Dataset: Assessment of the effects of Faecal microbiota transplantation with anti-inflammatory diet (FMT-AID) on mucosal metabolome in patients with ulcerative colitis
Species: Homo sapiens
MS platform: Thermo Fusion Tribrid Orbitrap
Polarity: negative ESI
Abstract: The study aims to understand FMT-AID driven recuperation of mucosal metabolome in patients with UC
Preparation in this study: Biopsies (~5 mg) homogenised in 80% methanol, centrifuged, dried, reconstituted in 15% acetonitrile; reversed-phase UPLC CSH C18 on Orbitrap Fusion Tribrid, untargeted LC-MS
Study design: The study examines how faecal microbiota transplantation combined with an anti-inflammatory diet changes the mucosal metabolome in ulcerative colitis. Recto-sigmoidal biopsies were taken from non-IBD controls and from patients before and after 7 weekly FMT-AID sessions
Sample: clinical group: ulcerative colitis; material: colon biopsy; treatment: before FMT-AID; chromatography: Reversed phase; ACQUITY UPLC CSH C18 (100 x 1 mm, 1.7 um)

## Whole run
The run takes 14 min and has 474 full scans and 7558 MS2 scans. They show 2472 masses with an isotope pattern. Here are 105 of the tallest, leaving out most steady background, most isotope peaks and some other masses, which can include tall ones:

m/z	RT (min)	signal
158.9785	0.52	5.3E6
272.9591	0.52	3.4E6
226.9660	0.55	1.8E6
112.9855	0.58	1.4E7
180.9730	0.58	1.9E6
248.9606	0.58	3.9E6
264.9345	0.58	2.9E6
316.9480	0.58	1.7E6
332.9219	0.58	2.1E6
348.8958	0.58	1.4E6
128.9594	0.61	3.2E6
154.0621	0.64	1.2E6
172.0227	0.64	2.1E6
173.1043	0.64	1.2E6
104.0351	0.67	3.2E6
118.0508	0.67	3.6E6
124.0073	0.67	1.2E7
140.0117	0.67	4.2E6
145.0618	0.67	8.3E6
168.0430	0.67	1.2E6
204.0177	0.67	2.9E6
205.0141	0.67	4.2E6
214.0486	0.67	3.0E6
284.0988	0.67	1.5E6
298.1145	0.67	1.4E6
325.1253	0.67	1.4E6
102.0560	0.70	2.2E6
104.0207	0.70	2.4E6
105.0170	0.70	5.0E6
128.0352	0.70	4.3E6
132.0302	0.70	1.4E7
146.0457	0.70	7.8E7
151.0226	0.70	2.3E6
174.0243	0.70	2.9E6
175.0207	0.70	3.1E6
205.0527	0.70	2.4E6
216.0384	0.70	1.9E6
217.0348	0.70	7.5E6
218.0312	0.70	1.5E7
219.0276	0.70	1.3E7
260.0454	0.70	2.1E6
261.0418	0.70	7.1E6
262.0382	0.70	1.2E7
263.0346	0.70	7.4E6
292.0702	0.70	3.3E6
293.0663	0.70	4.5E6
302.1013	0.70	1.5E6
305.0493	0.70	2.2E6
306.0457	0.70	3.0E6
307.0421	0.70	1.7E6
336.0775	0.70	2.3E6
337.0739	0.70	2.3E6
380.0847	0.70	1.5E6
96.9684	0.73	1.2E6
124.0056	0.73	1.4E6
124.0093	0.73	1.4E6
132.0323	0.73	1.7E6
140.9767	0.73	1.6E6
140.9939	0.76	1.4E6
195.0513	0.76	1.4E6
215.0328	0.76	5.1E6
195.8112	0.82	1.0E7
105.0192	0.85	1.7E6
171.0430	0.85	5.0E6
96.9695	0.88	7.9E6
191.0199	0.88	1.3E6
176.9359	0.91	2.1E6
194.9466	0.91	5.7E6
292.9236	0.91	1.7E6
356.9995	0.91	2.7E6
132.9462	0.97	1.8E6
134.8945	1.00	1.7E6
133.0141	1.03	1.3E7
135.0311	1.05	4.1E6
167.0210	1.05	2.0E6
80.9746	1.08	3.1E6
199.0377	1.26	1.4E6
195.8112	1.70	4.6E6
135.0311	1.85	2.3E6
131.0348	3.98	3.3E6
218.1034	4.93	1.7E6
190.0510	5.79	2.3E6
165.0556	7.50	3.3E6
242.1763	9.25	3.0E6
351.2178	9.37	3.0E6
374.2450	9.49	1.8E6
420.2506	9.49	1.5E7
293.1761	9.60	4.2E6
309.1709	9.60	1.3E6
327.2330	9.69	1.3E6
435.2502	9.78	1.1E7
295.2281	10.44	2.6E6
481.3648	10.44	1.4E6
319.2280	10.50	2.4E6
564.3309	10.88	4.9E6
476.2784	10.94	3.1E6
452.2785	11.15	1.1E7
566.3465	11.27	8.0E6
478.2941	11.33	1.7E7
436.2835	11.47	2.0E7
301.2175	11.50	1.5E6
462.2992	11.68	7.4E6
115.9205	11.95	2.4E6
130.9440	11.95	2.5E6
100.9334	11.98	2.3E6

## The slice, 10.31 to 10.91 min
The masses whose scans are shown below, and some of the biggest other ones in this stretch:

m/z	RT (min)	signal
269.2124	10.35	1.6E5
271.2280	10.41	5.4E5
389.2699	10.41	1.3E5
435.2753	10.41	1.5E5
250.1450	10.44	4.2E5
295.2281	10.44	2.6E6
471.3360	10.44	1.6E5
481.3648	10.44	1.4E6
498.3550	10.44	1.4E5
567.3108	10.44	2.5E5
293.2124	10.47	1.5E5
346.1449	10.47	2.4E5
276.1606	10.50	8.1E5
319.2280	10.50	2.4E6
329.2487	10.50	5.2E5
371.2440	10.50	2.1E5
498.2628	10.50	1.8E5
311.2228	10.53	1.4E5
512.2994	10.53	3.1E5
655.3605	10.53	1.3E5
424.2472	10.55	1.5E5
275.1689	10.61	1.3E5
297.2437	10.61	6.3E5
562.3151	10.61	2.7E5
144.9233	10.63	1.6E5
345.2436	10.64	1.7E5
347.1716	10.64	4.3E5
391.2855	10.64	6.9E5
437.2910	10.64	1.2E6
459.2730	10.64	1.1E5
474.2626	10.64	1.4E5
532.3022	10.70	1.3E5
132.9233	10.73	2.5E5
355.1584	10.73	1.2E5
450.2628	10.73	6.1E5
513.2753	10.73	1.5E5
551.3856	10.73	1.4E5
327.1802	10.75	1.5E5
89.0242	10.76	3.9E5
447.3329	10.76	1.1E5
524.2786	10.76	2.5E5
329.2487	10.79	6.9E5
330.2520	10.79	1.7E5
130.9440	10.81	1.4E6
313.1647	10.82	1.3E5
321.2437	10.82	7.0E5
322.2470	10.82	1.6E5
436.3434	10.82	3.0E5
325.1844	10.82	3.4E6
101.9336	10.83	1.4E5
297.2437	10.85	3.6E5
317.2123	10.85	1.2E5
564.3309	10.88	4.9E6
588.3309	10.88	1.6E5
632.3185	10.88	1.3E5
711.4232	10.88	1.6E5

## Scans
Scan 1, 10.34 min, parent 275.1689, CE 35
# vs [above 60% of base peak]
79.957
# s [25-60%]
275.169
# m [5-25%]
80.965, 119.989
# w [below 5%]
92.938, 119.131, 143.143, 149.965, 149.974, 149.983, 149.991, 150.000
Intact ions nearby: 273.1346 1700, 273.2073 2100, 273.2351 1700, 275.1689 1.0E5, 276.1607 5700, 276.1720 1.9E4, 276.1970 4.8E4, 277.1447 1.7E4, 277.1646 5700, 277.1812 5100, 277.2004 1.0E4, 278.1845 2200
Likely formula C14H28O3S ([M-H]-, ion C14H27O3S-). Estimated probability 0.98.
Chance of each structure for C14H28O3S [M-H]-:
- tetradec-1-ene-1-sulfonic acid, CCCCCCCCCCCCC=CS(=O)(=O)O 44%
- none of these 56%
Fragment ions:
- 80.965 HO3S- (loss of C14H26)
- 275.169 C14H27O3S- (precursor)

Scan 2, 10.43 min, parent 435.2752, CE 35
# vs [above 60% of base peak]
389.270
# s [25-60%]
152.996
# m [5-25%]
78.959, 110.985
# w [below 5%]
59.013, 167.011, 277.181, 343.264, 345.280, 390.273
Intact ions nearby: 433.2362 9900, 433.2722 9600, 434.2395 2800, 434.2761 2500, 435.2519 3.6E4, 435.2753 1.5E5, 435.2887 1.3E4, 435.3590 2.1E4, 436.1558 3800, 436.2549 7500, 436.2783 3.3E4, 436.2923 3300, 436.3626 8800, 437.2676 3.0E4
The ion is C25H39O6-. Estimated probability 0.98.
Fragment ions:
- 345.280 C23H37O2- (loss of C2H2O4)
- 389.270 C24H37O4- (loss of CH2O2)

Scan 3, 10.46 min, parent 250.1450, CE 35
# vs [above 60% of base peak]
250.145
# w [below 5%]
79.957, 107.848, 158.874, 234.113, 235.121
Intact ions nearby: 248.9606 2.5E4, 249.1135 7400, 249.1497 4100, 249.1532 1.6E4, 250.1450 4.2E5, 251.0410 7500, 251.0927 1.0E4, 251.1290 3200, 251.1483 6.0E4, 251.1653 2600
The ion is C14H20NO3-. Estimated probability 0.93.
Fragment ions:
- 234.113 C13H16NO3- (loss of CH4)
- 235.121 C13H17NO3-•
- 250.145 C14H20NO3- (precursor)

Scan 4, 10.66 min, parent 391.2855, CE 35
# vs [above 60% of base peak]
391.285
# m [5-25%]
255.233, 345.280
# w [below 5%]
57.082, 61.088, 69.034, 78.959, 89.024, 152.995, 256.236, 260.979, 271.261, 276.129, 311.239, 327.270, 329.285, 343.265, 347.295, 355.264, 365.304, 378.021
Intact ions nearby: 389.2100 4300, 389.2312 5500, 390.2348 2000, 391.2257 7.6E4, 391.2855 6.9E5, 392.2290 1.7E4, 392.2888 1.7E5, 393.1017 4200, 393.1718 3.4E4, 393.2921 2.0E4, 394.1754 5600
The ion is C24H39O4-. Estimated probability 1.00. Class: Steroids and steroid derivatives.
Fragment ions:
- 69.034 C4H5O-
- 89.024 C3H5O3-
- 255.233 C16H31O2- (loss of C8H8O2)
- 327.270 C23H35O- (loss of CH2O2 + H2O)
- 329.285 C23H37O- (loss of CH2O3)
- 345.280 C23H37O2- (loss of CH2O2)
- 347.295 C23H39O2- (loss of CO2)
- 355.264 C24H35O2- (loss of 2 H2O)
- 391.285 C24H39O4- (precursor)

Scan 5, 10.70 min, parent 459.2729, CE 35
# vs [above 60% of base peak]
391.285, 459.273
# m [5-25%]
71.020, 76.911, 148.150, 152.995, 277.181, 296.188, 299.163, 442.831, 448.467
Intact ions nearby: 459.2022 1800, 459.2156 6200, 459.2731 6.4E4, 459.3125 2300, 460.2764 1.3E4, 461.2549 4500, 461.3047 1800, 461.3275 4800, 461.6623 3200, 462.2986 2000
Appears at about the same time as scan 4, and together they fit one molecule, C24H40O4, as [M-H]- there and [M-H+HCOONa]- here. So this ion is probably C25H40NaO6-.
Fragment ions:
- 277.181 C17H25O3- (loss of C8H15NaO3)
- 299.163 C17H24NaO3- (loss of C8H16O3)
- 391.285 C24H39O4- (loss of CHNaO2)
- 459.273 C25H40NaO6- (precursor)

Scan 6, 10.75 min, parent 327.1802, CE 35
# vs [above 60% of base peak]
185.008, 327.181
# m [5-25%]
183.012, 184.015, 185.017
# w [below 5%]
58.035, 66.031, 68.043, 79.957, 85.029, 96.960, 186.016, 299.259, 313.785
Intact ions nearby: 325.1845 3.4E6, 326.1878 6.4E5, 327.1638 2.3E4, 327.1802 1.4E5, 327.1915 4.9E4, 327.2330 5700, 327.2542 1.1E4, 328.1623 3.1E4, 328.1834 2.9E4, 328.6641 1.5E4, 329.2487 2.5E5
Tentative composition C18H29O3S-. The selected precursor is its M+2 isotope peak.

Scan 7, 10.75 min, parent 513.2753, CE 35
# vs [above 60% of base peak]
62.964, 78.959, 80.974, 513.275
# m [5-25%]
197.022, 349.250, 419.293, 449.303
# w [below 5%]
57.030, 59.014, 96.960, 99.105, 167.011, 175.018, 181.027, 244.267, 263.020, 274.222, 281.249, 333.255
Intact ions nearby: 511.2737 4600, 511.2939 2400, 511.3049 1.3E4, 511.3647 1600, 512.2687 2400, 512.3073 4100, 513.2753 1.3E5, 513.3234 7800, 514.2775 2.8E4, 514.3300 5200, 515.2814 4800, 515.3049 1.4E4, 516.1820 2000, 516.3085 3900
Precursor ion composition C23H47O8P2-; no structure assigned.
Fragment ions:
- 78.959 O3P-
- 80.974 H2O3P-
- 167.011 C4H8O5P-
- 349.250 C18H38O4P- (loss of C5H9O4P)
- 419.293 C22H44O5P- (loss of CH3O3P)
- 513.275 C23H47O8P2- (precursor)

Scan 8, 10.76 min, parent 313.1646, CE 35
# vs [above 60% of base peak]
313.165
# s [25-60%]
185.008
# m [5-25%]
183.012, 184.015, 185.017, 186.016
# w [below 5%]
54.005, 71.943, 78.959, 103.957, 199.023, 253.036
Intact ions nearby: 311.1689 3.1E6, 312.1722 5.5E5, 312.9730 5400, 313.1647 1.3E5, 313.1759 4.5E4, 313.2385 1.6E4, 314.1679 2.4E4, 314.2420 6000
Tentative composition C17H27O3S-. The selected precursor is its M+2 isotope peak.

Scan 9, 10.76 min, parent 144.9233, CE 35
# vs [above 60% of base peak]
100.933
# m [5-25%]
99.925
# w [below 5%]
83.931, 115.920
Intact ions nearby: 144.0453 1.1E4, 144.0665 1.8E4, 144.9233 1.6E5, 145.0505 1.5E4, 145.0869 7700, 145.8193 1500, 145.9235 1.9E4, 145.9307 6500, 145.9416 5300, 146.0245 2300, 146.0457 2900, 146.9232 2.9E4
Reads as inorganic or metal-containing ion. Estimated probability 0.80.

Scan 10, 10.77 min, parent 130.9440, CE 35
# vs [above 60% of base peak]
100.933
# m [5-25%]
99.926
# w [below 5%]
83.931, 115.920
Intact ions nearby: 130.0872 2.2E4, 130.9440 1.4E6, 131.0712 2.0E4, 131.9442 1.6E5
Reads as inorganic or metal-containing ion. Estimated probability 0.80.

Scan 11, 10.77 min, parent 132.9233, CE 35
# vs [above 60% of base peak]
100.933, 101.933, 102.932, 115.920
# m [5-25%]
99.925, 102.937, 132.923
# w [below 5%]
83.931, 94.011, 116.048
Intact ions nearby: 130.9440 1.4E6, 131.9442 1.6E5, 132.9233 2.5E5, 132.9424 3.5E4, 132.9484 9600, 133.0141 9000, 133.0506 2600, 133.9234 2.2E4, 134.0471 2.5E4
Reads as inorganic or metal-containing ion. Estimated probability 0.80.

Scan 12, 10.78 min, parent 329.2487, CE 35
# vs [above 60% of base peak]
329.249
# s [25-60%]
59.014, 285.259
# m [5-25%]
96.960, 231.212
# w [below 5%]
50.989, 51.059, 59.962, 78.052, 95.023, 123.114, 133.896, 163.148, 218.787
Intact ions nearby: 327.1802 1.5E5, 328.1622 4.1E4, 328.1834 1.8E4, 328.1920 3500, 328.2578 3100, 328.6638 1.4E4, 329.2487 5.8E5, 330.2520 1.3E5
Likely formula C22H34O2 ([M-H]-, ion C22H33O2-). Estimated probability 0.94.
Fragment ions:
- 59.014 C2H3O2-
- 163.148 C12H19- (loss of C10H14O2)
- 231.212 C17H27- (loss of C5H6O2)
- 285.259 C21H33- (loss of CO2)
- 329.249 C22H33O2- (precursor)

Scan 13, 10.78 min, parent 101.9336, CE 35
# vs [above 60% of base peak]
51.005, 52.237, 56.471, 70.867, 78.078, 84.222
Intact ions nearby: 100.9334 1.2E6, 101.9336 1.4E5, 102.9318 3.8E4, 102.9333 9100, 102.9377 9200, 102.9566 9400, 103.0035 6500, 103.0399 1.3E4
Reads as inorganic or metal-containing ion. A better scan would help confirm this. Estimated probability 0.78.

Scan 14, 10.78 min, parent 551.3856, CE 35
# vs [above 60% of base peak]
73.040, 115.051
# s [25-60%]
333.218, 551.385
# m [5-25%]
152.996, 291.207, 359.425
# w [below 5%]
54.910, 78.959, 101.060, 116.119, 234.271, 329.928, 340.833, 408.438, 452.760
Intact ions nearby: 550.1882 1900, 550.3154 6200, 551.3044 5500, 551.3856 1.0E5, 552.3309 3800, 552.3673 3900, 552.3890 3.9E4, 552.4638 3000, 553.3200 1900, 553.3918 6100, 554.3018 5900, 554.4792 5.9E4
[M-H]- of C34H52N2O4, probably Antioxidant 1024, CC(C)(C)c1cc(CCC(=O)NNC(=O)CCc2cc(C(C)(C)C)c(O)c(C(C)(C)C)c2)cc(C(C)(C)C)c1O. Estimated probability 0.79.
Chance of each structure for C34H52N2O4 [M-H]-:
- Antioxidant 1024, CC(C)(C)c1cc(CCC(=O)NNC(=O)CCc2cc(C(C)(C)C)c(O)c(C(C)(C)C)c2)cc(C(C)(C)C)c1O 79%
- CCCCc1cc(CCC(=O)NNC(=O)CCc2cc(CCCC)c(O)c(CCCC)c2)cc(CCCC)c1O 5%
- CC(C)(C)c1c(O)ccc(CCC(=O)NNC(=O)CCc2ccc(O)c(C(C)(C)C)c2C(C)(C)C)c1C(C)(C)C 3%
- none of these 13%
Fragment ions:
- 73.040 C2H5N2O-
- 101.060 C5H9O2-
- 115.051 C4H7N2O2-
- 291.207 C17H27N2O2-
- 333.218 C19H29N2O3-
- 551.385 C34H51N2O4- (precursor)

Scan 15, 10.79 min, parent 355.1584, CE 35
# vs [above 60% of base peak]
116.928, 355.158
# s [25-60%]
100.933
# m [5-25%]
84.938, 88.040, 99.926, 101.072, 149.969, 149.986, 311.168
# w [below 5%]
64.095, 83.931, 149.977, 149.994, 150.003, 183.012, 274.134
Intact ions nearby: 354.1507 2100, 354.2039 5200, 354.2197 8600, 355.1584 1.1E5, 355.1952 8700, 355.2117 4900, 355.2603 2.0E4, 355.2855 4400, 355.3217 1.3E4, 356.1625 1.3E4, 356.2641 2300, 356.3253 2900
Unknown.

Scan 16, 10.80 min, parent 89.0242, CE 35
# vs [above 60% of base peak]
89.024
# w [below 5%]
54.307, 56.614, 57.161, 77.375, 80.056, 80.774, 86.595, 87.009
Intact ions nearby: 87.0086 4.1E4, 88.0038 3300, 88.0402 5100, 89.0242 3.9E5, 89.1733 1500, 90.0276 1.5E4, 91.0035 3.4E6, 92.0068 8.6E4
The ion is C3H5O3-. A better scan would help confirm this.

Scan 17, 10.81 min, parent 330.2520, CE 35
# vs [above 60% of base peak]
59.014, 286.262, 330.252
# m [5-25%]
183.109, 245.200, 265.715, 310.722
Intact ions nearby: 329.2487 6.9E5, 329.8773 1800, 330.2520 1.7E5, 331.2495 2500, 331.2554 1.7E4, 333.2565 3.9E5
The ion is C22H33O2-. The selected precursor is its M+1 isotope peak.

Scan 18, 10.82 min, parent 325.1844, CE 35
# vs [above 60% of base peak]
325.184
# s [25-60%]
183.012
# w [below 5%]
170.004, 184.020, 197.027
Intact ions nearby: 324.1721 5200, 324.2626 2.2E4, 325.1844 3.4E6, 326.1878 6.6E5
Tentatively 4-dodecan-6-ylbenzenesulfonic acid, CCCCCCC(CCCCC)c1ccc(S(=O)(=O)O)cc1 or a related isomer (C18H30O3S, [M-H]-). Estimated probability 0.52. Class: Benzene and substituted derivatives.
Fragment ions:
- 183.012 C8H7O3S- (loss of C10H22)
- 184.020 C8H8O3S-•
- 197.027 C9H9O3S- (loss of C9H20)
- 325.184 C18H29O3S- (precursor)

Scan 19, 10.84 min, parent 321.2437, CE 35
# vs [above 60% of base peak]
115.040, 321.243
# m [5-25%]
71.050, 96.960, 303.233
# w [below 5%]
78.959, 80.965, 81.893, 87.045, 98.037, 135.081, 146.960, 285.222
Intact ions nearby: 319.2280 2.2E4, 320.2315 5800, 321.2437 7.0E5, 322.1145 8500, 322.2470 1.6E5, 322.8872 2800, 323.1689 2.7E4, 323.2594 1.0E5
Tentatively the lipid FA 20:3;O (C20H34O3, [M-H]-). Estimated probability 0.68.
Fragment ions:
- 71.050 C4H7O-
- 87.045 C4H7O2-
- 115.040 C5H7O3-
- 135.081 C9H11O- (loss of C11H22O2)
- 285.222 C20H29O- (loss of 2 H2O)
- 303.233 C20H31O2- (loss of H2O)
- 321.243 C20H33O3- (precursor)

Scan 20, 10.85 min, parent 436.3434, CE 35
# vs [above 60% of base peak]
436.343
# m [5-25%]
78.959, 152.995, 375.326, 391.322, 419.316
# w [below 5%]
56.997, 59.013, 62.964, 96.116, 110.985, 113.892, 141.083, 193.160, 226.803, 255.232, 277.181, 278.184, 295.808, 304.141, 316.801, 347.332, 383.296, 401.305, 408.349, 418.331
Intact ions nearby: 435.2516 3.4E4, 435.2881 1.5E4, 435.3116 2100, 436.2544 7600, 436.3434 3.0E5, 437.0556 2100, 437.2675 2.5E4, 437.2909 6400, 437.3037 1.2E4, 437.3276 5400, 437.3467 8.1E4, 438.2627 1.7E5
Likely formula C26H47NO4 ([M-H]-, ion C26H46NO4-). Estimated probability 0.74.
Fragment ions:
- 59.013 C2H3O2-
- 193.160 C13H21O-
- 255.232 C16H31O2- (loss of C10H15NO2)
- 347.332 C24H43O- (loss of C2H3NO3)
- 375.326 C25H43O2- (loss of CH3NO2)
- 383.296 C26H39O2- (loss of 2 H2O + NH3)
- 391.322 C25H43O3- (loss of CH3NO)
- 401.305 C26H41O3- (loss of H2O + NH3)
- 418.331 C26H44NO3- (loss of H2O)
- 419.316 C26H43O4- (loss of NH3)
- 436.343 C26H46NO4- (precursor)

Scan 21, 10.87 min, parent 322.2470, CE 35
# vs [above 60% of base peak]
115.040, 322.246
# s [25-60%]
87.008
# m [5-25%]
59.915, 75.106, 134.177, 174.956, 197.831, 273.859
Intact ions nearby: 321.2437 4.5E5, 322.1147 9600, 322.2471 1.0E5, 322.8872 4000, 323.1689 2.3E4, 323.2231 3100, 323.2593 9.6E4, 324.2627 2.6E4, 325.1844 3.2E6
The ion is C20H33O3-. The selected precursor is its M+1 isotope peak.

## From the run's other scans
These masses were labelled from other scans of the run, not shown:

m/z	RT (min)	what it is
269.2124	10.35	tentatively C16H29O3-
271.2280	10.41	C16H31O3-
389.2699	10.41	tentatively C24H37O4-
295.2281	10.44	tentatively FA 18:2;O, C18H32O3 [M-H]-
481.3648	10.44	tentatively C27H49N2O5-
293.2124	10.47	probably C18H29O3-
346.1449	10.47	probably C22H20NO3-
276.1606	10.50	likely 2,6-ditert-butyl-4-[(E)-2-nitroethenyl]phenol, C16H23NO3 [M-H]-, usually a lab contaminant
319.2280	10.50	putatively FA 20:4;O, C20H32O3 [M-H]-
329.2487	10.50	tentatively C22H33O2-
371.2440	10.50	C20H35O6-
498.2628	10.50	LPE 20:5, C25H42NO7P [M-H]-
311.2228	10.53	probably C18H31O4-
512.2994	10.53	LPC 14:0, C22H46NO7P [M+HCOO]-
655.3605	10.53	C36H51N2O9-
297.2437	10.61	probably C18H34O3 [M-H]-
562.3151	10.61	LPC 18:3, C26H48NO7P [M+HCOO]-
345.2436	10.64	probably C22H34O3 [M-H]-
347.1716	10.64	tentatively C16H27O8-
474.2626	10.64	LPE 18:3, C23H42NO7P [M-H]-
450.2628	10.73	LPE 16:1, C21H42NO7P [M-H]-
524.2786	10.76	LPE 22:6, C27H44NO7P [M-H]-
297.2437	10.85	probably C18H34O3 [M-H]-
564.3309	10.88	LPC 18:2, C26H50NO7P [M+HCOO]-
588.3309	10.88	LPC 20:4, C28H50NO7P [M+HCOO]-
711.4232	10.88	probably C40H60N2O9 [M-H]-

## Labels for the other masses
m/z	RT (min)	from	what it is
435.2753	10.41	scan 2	C25H39O6-
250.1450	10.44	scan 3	C14H20NO3-
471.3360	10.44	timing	probably [M+Cl]- of the molecule that gives 481.3648 (tentatively C26H48N2O3)
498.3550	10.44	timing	probably [M+NO3]- of the molecule that gives 481.3648 (tentatively C26H48N2O3)
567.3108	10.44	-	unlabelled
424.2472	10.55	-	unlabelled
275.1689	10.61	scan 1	probably C14H28O3S [M-H]-
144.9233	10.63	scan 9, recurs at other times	probably an inorganic or metal-containing ion (perhaps background, or a peak's tail)
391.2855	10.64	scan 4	C24H39O4-, which with 437.2910 and 459.2730 fits [M-H]- of C24H40O4
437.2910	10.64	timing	probably [M+HCOO]- of the molecule that gives 391.2855 (C24H40O4)
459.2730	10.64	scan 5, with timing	probably [M-H+HCOONa]- of the molecule that gives 391.2855 (C24H40O4)
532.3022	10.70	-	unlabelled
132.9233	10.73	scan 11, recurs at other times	probably an inorganic or metal-containing ion (perhaps background, or a peak's tail)
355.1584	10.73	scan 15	unlabelled
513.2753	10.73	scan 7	C23H47O8P2-
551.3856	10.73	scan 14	likely Antioxidant 1024, C34H52N2O4 [M-H]-, usually a lab contaminant
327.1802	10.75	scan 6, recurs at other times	perhaps an isotope peak of C18H29O3S- (perhaps background, or a peak's tail)
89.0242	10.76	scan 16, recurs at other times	probably C3H5O3- (perhaps background, or a peak's tail)
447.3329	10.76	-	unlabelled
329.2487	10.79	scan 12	probably C22H34O2 [M-H]-
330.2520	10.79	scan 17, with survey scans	probably an isotope peak of 329.2487
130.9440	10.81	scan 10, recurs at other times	probably an inorganic or metal-containing ion (perhaps background, or a peak's tail)
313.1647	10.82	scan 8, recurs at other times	perhaps an isotope peak of C17H27O3S- (perhaps background, or a peak's tail)
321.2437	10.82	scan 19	tentatively FA 20:3;O, C20H34O3 [M-H]-
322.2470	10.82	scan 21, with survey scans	probably an isotope peak of 321.2437
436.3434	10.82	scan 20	probably C26H47NO4 [M-H]-
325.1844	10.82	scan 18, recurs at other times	tentatively 4-dodecan-6-ylbenzenesulfonic acid or an isomer, C18H30O3S [M-H]-, usually a lab contaminant (perhaps background, or a peak's tail)
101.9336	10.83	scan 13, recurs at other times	probably an inorganic or metal-containing ion (perhaps background, or a peak's tail)
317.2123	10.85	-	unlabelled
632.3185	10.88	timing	probably [M+HCOO+HCOONa]- of the molecule that gives 564.3309 (LPC 18:2)

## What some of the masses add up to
- At 10.44 min, 3 masses probably come from one molecule, C26H48N2O3: 481.3648 [M+HCOO]-, 471.3360 [M+Cl]- and 498.3550 [M+NO3]-.
- At 10.64 min, 3 masses probably come from one molecule, C24H40O4: 391.2855 [M-H]-, 437.2910 [M+HCOO]- and 459.2730 [M-H+HCOONa]-.
- At 10.88 min, 2 masses probably come from one molecule, LPC 18:2 (C26H50NO7P): 564.3309 [M+HCOO]- and 632.3185 [M+HCOO+HCOONa]-.